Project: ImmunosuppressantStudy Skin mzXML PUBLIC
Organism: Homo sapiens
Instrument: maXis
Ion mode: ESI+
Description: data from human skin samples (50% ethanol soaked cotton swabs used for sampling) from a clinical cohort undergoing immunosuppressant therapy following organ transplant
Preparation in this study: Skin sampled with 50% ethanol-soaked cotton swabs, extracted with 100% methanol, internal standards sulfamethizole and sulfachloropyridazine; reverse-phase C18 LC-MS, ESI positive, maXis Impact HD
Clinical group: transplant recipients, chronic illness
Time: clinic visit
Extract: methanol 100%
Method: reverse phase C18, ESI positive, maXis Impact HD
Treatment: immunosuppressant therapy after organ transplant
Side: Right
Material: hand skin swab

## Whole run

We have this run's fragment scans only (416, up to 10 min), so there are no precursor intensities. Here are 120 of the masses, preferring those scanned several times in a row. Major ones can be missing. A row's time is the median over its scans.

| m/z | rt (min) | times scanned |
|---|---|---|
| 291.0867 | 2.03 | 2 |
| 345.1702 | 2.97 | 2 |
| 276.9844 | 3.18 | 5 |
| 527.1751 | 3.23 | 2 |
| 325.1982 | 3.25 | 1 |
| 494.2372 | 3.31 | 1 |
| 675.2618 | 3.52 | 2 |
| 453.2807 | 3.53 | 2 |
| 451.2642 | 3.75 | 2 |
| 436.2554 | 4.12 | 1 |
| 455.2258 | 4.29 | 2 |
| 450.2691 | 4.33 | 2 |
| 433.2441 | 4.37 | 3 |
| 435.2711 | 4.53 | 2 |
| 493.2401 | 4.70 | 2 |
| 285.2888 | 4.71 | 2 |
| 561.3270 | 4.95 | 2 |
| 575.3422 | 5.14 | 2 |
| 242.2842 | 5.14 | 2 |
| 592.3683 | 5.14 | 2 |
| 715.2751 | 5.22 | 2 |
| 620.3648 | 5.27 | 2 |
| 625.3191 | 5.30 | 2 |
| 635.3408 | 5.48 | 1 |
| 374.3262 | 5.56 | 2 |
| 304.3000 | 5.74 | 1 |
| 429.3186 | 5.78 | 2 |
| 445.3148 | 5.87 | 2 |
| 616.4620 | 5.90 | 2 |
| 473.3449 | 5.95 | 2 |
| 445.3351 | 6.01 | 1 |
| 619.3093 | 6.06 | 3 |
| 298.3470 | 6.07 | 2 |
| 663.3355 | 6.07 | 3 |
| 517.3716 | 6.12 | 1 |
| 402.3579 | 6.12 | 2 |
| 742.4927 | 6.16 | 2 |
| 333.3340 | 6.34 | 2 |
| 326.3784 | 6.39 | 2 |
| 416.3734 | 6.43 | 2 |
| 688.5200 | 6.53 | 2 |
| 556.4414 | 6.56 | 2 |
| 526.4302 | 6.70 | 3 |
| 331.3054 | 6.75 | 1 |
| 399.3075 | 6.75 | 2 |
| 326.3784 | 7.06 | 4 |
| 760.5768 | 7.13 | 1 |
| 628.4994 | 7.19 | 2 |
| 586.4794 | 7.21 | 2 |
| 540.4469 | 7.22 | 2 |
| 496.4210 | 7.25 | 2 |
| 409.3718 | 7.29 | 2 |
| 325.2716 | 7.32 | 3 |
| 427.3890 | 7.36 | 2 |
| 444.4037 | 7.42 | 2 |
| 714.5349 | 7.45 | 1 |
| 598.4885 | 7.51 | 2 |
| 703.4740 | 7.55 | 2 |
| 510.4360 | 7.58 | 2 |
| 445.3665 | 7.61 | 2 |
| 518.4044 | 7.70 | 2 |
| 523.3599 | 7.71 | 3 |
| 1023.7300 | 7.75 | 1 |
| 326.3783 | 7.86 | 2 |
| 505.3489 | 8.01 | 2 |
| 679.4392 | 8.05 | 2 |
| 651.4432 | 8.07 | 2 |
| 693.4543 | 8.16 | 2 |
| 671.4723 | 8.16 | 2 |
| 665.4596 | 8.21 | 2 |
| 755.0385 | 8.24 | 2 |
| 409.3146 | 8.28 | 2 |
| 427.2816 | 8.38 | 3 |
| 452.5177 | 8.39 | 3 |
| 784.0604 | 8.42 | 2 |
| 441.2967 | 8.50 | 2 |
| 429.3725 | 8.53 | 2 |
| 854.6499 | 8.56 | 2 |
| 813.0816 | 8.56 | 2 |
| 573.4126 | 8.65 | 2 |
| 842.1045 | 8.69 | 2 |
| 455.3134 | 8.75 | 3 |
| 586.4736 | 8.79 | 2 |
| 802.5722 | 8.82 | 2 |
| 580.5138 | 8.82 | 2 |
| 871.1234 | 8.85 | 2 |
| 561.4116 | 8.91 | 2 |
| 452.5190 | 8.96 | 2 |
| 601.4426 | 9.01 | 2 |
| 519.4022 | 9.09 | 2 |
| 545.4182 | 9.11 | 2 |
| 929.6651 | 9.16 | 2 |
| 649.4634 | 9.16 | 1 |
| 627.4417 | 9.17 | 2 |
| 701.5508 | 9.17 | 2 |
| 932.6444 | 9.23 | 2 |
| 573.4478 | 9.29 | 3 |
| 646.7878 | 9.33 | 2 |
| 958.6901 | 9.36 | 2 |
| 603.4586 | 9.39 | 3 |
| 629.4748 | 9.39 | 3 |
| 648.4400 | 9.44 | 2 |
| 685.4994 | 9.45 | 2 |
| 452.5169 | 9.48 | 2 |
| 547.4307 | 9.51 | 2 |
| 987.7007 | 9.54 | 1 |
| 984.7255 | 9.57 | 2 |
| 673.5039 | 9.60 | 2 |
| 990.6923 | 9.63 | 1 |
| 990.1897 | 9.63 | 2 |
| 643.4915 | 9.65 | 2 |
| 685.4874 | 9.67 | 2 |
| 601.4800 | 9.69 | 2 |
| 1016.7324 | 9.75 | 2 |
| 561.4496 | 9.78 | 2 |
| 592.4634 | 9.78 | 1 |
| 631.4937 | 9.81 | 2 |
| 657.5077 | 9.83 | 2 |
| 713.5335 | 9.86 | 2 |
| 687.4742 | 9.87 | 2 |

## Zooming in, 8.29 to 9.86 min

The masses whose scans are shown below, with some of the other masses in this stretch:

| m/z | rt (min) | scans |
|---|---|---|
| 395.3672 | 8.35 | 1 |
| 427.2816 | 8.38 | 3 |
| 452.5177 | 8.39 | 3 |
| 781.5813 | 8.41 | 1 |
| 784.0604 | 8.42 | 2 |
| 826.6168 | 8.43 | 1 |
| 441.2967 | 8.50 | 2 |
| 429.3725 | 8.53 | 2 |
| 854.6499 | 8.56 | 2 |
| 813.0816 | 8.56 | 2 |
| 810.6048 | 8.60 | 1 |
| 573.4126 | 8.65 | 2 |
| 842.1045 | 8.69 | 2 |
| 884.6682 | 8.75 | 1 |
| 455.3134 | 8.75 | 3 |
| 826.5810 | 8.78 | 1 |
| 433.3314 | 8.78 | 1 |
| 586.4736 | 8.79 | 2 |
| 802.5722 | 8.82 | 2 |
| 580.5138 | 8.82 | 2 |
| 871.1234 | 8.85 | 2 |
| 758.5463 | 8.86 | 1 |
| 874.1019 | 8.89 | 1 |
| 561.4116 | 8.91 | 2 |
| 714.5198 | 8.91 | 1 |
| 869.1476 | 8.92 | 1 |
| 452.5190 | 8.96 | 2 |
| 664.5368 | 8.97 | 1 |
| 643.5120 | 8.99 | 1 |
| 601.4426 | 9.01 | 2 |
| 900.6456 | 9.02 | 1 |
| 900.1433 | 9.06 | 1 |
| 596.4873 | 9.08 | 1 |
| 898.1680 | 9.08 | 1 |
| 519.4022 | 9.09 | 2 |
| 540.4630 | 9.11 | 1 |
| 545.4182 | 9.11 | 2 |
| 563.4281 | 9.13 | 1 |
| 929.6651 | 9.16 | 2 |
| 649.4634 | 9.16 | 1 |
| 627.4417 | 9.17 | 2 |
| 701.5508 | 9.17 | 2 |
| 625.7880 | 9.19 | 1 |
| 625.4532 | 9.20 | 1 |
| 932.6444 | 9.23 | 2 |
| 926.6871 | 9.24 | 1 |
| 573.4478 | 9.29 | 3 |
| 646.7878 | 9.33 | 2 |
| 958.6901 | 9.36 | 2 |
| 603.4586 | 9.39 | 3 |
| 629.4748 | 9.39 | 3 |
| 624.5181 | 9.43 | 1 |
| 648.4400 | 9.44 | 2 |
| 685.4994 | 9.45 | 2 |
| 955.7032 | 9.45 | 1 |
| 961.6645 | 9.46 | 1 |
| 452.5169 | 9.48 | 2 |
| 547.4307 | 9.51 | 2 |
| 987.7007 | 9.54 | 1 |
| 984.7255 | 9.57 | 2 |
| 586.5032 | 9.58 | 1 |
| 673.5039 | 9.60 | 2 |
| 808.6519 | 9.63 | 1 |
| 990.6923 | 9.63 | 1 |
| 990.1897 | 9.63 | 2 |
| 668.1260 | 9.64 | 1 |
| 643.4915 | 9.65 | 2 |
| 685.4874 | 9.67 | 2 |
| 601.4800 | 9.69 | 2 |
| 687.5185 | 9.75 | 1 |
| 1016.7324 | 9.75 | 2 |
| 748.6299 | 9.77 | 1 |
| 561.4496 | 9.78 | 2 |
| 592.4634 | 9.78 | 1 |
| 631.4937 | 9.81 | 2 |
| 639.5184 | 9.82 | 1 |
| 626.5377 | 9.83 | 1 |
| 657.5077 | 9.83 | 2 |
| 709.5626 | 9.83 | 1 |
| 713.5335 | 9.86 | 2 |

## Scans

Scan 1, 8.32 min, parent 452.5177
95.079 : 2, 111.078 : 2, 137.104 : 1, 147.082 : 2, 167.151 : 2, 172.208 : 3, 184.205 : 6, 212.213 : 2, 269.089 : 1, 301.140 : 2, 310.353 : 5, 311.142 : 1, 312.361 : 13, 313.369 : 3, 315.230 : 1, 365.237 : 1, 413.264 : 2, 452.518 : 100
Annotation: Likely formula C31H66N ([M]+, ion C31H66N+).

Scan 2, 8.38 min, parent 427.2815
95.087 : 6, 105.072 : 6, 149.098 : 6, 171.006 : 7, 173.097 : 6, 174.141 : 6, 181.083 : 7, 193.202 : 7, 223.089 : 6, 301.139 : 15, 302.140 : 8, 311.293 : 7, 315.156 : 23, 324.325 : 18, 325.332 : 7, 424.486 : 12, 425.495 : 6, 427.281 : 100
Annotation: Best ion formula, uncertain: C25H40NaO4+.

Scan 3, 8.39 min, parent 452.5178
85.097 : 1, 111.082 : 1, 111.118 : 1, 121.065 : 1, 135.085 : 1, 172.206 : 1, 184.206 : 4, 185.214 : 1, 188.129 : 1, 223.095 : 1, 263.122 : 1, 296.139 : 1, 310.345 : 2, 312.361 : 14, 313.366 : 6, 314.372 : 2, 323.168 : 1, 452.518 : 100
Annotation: Likely formula C31H66N ([M]+, ion C31H66N+). Confidence 0.75. Class: Organonitrogen compounds.
Peak assignments: m/z 452.518 C31H66N+ precursor; m/z 312.361 C21H46N+ (loss of C10H20); m/z 184.206 C12H26N+; m/z 172.206 C11H26N+

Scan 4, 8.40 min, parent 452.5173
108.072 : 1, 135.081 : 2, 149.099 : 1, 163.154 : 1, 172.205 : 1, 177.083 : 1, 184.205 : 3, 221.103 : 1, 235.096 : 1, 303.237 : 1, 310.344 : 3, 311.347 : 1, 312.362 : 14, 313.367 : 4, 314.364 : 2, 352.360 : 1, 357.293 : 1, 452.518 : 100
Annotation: Likely formula C31H66N ([M]+, ion C31H66N+). Confidence 0.75. Class: Organonitrogen compounds.
Peak assignments: m/z 452.518 C31H66N+ precursor; m/z 312.362 C21H46N+ (loss of C10H20); m/z 184.205 C12H26N+; m/z 172.205 C11H26N+

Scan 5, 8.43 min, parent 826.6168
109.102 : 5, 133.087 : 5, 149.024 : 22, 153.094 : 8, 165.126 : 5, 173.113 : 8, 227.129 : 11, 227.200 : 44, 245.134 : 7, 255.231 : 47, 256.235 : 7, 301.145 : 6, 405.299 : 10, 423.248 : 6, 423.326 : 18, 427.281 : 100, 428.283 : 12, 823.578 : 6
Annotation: Small ions: 133.087 C6H13O3+, 109.102 C8H13+.

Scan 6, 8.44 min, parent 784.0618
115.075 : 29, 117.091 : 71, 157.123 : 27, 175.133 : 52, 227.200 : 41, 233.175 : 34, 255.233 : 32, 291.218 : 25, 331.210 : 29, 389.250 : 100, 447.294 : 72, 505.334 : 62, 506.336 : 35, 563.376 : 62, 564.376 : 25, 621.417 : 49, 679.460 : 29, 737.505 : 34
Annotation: Small ions: 157.123 C9H17O2+, 117.091 C6H13O2+.

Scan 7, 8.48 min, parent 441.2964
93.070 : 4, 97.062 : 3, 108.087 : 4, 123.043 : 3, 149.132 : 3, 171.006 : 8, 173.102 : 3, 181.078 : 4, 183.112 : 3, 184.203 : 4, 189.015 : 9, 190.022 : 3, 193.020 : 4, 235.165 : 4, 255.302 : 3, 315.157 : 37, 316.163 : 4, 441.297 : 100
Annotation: [M+Na]+ of C26H42O4; a weak lead is Diisononyl phthalate, CC(C)CCCCCCOC(=O)c1ccccc1C(=O)OCCCCCCC(C)C or something close to it. Confidence 0.63. Class: Benzene and substituted derivatives.
Peak assignments: m/z 441.297 C26H42NaO4+ precursor; m/z 315.157 C17H24NaO4+ (loss of C9H18); m/z 235.165 C13H24NaO2+; m/z 189.015 C8H6NaO4+; m/z 149.132 C11H17+; m/z 123.043 C7H7O2+; m/z 97.062 C4H10NaO+; m/z 93.070 C7H9+
Possible structures for C26H42O4 [M+Na]+ (probability): Diisononyl phthalate, CC(C)CCCCCCOC(=O)c1ccccc1C(=O)OCCCCCCC(C)C, p=0.43; none of these, p=0.57

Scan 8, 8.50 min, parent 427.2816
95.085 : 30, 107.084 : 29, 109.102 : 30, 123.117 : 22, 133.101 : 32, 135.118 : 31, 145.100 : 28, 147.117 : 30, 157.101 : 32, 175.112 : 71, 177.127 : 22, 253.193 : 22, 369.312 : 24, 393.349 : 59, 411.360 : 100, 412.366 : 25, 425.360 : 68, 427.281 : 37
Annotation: Small ions: 157.101 C12H13+, 147.117 C11H15+, 133.101 C10H13+, 123.117 C9H15+, 109.102 C8H13+, 95.085 C7H11+.

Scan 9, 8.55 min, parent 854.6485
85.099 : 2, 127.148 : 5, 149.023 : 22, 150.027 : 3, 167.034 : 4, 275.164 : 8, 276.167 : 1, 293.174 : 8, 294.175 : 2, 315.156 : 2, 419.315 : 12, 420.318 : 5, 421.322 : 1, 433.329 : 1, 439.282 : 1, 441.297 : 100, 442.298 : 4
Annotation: Appears at about the same time as scan 7, and the two masses fit one molecule, C26H42O4, as [M+Na]+ there and [2M+NH4]+ here. The ion is then C52H88NO8+.

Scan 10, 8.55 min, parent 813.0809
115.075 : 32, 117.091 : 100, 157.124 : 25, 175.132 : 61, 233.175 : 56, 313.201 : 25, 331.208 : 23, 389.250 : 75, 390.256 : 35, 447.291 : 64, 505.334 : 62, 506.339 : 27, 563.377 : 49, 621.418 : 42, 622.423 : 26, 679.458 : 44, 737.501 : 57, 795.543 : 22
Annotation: Unknown.

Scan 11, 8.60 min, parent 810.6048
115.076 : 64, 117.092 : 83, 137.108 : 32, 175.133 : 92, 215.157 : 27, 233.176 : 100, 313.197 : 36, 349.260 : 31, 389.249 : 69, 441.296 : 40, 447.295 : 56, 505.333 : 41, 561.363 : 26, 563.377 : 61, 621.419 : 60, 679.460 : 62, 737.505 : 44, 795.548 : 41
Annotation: Tentatively the lipid PS O-40:3 (C46H86NO9P, [M+H-H2O]+). This scan alone may not settle the call. Confidence 0.63.
Peak assignments: m/z 679.460 C38H66NO7P+•; m/z 621.419 C35H60NO6P+•; m/z 563.377 C32H54NO5P+•; m/z 505.333 C29H48NO4P+•; m/z 441.296 C21H46O7P+; m/z 389.249 C27H33O2+; m/z 233.176 C12H25O4+; m/z 175.133 C9H19O3+; m/z 117.092 C6H13O2+; m/z 115.076 C6H11O2+

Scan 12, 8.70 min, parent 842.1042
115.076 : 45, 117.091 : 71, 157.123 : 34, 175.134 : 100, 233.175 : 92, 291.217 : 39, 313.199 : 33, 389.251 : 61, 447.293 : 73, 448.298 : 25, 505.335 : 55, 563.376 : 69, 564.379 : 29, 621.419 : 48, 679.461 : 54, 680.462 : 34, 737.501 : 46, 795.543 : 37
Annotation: Small ions: 157.123 C9H17O2+, 117.091 C6H13O2+.

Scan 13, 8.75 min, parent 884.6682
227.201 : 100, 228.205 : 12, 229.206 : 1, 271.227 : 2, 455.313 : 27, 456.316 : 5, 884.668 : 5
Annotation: Likely CCCCCCCCCCCC(=O)OCCOCCOCCOCCOCCOCCOCCOCCOCCOCCOCCOC(=O)CCCCCCCCCCC or a close isomer (C46H90O14, [M+NH4]+). Confidence 0.77. Class: Glycerolipids.
Peak assignments: m/z 884.668 C46H94NO14+ precursor; m/z 455.313 C29H43O4+; m/z 227.201 C14H27O2+

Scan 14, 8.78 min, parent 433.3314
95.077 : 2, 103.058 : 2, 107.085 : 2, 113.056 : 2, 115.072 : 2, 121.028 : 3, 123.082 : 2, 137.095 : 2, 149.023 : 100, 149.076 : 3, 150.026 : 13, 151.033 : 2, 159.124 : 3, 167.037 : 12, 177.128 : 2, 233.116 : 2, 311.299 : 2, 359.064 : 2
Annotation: Ion formula C27H45O4+; adduct and structure open. Confidence 0.93. Class: Benzene and substituted derivatives. This scan alone may not settle the call.
Peak assignments: m/z 149.023 C8H5O3+

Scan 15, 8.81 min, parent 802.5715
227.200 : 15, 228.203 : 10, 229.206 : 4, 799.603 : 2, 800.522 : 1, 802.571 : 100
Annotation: Best ion formula, uncertain: C42H82NaO12+. What was isolated is the M+1 isotope of that ion.

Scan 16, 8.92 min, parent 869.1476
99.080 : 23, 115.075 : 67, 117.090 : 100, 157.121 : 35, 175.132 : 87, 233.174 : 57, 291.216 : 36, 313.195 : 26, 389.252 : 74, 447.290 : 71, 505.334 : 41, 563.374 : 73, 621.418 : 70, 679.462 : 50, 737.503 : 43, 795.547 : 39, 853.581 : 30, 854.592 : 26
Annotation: No confident match or formula.

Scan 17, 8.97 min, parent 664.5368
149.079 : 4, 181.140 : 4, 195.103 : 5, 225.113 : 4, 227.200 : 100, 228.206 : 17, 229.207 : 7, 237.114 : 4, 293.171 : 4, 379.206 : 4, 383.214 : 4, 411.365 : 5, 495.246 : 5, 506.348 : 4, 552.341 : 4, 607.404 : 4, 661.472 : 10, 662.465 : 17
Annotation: Best ion formula, uncertain: C36H74NO9+. Confidence 0.54.
Peak assignments: m/z 227.200 C14H27O2+; m/z 225.113 C12H17O4+
Possible structures for C36H70O9 [M+NH4]+ (probability): CCCCCCCCCCCC(=O)OCCOCCOCCOCCOCCOCCOC(=O)CCCCCCCCCCC, p=0.14; none of these, p=0.86

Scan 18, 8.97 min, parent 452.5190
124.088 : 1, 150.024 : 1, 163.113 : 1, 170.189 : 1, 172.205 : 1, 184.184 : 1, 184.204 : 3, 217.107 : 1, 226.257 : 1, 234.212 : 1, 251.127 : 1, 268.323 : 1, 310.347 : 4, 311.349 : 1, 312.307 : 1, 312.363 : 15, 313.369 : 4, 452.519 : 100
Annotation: Likely formula C31H66N ([M]+, ion C31H66N+). This scan alone may not settle the call. Confidence 0.70.
Peak assignments: m/z 452.519 C31H66N+ precursor; m/z 312.363 C21H46N+ (loss of C10H20); m/z 310.347 C21H44N+ (loss of C10H22); m/z 172.205 C11H26N+
Possible structures for C31H66N [M]+ (probability): tris-decyl(methyl)azanium, CCCCCCCCCC[N+](C)(CCCCCCCCCC)CCCCCCCCCC, p=0.31; decyl(triheptyl)azanium, CCCCCCCCCC[N+](CCCCCCC)(CCCCCCC)CCCCCCC, p=0.04; none of these, p=0.65

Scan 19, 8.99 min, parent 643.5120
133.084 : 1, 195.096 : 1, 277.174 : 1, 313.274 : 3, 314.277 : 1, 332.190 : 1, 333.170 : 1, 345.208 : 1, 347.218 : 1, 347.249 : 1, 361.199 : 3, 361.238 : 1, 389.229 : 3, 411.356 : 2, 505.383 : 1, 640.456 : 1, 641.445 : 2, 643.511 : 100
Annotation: Best ion formula, uncertain: C35H72NaO8+. Another ion of the same compound would help confirm this.

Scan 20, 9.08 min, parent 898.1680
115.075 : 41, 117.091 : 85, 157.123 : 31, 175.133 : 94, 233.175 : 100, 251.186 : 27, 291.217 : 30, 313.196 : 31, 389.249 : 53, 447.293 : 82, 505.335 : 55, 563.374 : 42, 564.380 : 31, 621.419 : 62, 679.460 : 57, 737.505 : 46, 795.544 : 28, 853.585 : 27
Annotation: Small ions: 157.123 C9H17O2+, 117.091 C6H13O2+.

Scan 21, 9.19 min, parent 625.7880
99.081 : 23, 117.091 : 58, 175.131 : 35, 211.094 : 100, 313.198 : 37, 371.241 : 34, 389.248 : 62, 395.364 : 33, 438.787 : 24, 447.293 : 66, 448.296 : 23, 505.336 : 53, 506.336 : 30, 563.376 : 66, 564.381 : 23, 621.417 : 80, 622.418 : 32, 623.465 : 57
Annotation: Small ions: 117.091 C6H13O2+, 99.081 C6H11O+.

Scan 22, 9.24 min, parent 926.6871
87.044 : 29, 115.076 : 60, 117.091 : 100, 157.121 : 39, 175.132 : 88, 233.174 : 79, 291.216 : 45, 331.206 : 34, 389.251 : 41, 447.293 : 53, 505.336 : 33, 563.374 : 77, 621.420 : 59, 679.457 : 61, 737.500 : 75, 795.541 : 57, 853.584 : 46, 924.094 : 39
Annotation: Small ions: 115.076 C6H11O2+, 87.044 C4H7O2+.

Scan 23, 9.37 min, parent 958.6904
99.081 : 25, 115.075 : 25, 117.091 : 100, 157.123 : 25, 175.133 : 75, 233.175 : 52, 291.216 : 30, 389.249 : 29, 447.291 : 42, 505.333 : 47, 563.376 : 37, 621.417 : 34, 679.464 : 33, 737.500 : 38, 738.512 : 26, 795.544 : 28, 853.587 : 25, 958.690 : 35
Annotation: Small ions: 117.091 C6H13O2+, 99.081 C6H11O+.

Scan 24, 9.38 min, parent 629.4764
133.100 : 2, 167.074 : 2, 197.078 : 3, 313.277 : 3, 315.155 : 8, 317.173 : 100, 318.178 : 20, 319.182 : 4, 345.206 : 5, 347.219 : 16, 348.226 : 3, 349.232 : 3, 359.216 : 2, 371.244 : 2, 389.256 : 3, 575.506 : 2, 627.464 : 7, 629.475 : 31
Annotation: Best ion formula, uncertain: C37H66NaO6+. Another ion of the same compound would help confirm this. Confidence 0.68.
Peak assignments: m/z 629.475 C37H66NaO6+ precursor; m/z 347.219 C19H32NaO4+; m/z 315.155 C17H24NaO4+

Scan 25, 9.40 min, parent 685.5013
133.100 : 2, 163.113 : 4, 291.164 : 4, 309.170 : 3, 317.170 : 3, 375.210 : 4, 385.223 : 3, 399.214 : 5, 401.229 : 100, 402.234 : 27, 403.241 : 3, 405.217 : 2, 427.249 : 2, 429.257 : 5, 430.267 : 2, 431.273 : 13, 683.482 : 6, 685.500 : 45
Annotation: Best ion formula, uncertain: C40H70NaO7+. Confidence 0.64.
Peak assignments: m/z 685.500 C40H70NaO7+ precursor; m/z 401.229 C22H34NaO5+; m/z 399.214 C22H32NaO5+

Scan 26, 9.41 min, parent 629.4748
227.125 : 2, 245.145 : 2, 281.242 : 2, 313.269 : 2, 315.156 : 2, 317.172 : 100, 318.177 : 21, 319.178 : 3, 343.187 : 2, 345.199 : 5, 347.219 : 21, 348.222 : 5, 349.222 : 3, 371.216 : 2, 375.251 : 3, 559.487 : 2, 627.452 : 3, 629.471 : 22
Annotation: Best ion formula, uncertain: C37H66NaO6+. Another ion of the same compound would help confirm this. Confidence 0.69.
Peak assignments: m/z 629.471 C37H66NaO6+ precursor; m/z 347.219 C19H32NaO4+; m/z 317.172 C17H26NaO4+

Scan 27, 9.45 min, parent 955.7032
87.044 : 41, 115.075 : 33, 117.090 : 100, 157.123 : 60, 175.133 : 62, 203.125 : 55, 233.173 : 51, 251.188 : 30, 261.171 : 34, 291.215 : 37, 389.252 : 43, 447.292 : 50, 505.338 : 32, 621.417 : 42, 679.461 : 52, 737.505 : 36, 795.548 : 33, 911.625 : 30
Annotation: Small ions: 87.044 C4H7O2+.

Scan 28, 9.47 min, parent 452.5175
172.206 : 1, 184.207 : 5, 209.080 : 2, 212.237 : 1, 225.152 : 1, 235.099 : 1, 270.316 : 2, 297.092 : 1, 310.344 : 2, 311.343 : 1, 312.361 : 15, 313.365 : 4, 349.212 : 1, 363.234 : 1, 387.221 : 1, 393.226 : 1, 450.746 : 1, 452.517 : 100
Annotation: Best ion formula, uncertain: C31H66N+. This scan alone may not settle the call. Confidence 0.79.
Peak assignments: m/z 452.517 C31H66N+ precursor; m/z 312.361 C21H46N+ (loss of C10H20); m/z 270.316 C18H40N+ (loss of C13H26); m/z 212.237 C14H30N+; m/z 184.207 C12H26N+; m/z 172.206 C11H26N+
Possible structures for C31H66N [M]+ (probability): tris-decyl(methyl)azanium, CCCCCCCCCC[N+](C)(CCCCCCCCCC)CCCCCCCCCC, p=0.45; decyl(triheptyl)azanium, CCCCCCCCCC[N+](CCCCCCC)(CCCCCCC)CCCCCCC, p=0.03; none of these, p=0.52

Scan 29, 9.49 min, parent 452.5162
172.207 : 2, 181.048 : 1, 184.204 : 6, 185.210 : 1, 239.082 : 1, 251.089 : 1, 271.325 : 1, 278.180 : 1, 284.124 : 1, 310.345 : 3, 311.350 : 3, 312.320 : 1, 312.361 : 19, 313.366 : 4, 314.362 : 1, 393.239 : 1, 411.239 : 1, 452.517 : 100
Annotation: [M]+ of C31H66N; a weak lead is tris-decyl(methyl)azanium, CCCCCCCCCC[N+](C)(CCCCCCCCCC)CCCCCCCCCC or something close to it. This scan alone may not settle the call. Confidence 0.50.
Peak assignments: m/z 452.517 C31H66N+ precursor; m/z 312.361 C21H46N+ (loss of C10H20); m/z 310.345 C21H44N+ (loss of C10H22); m/z 172.207 C11H26N+

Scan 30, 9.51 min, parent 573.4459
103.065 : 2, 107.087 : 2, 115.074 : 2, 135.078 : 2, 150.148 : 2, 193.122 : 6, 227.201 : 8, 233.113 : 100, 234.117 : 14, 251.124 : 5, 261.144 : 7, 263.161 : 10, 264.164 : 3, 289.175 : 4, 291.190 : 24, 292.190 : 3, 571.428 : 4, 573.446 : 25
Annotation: Candidate ion formulas, none certain: C31H61N2O7+ 0.17.

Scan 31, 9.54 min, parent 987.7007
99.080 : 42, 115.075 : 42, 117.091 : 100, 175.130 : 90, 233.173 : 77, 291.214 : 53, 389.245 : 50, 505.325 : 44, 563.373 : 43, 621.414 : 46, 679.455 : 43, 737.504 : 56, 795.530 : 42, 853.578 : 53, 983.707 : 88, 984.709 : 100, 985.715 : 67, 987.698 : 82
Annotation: Unassigned.

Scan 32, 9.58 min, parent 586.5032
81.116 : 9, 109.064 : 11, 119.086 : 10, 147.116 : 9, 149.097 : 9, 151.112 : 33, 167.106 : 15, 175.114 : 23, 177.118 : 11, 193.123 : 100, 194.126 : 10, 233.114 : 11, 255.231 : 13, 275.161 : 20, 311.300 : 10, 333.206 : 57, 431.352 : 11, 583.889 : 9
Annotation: Small ions: 149.097 C10H13O+, 119.086 C9H11+.

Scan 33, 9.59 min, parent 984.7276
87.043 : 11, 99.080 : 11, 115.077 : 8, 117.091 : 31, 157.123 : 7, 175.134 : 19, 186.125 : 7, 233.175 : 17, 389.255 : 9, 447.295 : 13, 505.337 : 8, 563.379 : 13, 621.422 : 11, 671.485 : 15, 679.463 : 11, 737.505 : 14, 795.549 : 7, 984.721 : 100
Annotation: Small ions: 157.123 C9H17O2+, 117.091 C6H13O2+, 87.043 C4H7O2+.

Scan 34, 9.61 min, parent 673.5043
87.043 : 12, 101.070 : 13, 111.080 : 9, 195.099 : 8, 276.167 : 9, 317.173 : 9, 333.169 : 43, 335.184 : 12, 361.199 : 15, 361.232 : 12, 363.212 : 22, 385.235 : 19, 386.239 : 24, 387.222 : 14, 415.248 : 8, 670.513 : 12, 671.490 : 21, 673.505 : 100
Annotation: Small ions: 101.070 C4H9N2O+.

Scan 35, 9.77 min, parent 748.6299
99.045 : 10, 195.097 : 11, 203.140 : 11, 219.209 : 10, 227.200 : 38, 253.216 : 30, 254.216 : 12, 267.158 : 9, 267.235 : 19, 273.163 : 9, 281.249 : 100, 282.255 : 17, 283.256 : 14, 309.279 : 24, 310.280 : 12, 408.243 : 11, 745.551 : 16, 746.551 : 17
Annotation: Small ions: 99.045 C5H7O2+.

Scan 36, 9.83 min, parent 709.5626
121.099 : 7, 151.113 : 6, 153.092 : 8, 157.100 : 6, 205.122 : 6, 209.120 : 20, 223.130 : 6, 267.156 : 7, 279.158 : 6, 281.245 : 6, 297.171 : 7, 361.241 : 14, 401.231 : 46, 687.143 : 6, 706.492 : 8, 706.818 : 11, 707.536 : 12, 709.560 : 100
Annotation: Small ions: 157.100 C12H13+, 153.092 C9H13O2+.

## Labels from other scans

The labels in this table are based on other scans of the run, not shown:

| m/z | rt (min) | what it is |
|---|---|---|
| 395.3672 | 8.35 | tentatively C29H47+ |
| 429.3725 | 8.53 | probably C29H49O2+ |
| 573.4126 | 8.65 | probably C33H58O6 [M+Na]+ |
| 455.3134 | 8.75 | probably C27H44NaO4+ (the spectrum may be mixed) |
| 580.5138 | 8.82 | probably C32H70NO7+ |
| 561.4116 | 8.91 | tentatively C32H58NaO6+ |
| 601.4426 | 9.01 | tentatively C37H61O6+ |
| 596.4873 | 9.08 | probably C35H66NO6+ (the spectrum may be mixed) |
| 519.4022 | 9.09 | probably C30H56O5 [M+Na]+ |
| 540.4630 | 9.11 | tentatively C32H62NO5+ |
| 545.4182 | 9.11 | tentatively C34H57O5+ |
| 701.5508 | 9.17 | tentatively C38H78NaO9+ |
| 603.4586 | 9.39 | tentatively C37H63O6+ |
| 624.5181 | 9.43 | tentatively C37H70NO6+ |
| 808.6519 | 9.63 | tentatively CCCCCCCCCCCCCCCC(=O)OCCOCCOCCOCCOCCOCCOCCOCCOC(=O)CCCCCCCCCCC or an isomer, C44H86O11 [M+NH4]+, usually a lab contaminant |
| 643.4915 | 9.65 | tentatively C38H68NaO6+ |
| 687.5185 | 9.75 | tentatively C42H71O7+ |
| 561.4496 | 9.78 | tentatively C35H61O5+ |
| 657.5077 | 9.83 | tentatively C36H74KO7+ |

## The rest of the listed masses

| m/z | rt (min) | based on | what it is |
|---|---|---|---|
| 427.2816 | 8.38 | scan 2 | tentatively C25H40NaO4+ |
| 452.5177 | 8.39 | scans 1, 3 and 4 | probably C31H66N [M]+ |
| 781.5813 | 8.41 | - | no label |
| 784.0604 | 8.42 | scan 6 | no label |
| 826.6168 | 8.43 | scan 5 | no label |
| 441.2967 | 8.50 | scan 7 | tentatively Diisononyl phthalate or an isomer, C26H42O4 [M+Na]+, usually a lab contaminant |
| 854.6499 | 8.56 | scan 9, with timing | probably [2M+NH4]+ of the molecule that gives 441.2967 (tentatively Diisononyl phthalate or an isomer), usually a lab contaminant |
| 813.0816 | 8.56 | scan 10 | no label |
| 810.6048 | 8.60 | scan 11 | tentatively PS O-40:3, C46H86NO9P [M+H-H2O]+ |
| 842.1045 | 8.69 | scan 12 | no label |
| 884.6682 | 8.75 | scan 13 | likely CCCCCCCCCCCC(=O)OCCOCCOCCOCCOCCOCCOCCOCCOCCOCCOCCOC(=O)CCCCCCCCCCC or an isomer, C46H90O14 [M+NH4]+, usually a lab contaminant |
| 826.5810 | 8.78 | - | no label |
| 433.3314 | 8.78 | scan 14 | probably C27H45O4+ |
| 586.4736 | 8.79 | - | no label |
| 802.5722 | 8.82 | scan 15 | perhaps an isotope peak of C42H82NaO12+ |
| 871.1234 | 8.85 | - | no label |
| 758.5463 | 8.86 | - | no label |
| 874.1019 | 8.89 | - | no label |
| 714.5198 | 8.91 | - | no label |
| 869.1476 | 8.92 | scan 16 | no label |
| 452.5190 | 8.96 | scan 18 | probably C31H66N [M]+ |
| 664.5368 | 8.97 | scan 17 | tentatively C36H74NO9+ |
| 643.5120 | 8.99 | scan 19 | tentatively C35H72NaO8+ |
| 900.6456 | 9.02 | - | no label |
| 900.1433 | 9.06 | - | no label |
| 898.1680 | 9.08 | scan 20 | no label |
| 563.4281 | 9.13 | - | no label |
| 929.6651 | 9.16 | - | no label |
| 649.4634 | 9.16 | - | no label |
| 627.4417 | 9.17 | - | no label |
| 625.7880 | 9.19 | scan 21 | no label |
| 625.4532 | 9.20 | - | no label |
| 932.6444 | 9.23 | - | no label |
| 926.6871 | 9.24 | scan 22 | no label |
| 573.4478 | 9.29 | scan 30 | no label |
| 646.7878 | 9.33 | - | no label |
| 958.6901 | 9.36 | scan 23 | no label |
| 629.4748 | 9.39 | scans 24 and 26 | tentatively C37H66NaO6+ |
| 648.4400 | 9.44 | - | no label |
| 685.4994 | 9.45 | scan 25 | tentatively C40H70NaO7+ |
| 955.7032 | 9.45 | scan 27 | no label |
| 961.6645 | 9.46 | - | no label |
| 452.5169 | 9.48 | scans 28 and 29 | tentatively tris-decyl(methyl)azanium or an isomer, C31H66N [M]+, usually a lab contaminant |
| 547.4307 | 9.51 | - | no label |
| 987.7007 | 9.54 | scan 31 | no label |
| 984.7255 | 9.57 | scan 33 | no label |
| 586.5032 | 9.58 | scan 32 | no label |
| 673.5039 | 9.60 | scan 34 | no label |
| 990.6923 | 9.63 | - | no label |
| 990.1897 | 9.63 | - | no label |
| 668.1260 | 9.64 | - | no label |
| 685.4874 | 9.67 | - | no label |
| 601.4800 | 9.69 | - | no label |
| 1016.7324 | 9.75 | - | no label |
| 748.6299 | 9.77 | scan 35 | no label |
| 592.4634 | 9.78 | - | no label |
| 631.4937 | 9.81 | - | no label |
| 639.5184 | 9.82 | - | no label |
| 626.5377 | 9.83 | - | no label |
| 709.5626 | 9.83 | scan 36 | no label |
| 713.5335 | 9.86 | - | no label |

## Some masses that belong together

- At 8.50 min, 2 masses probably come from one molecule, tentatively Diisononyl phthalate or an isomer (C26H42O4), usually a lab contaminant: 441.2967 [M+Na]+ and 854.6499 [2M+NH4]+.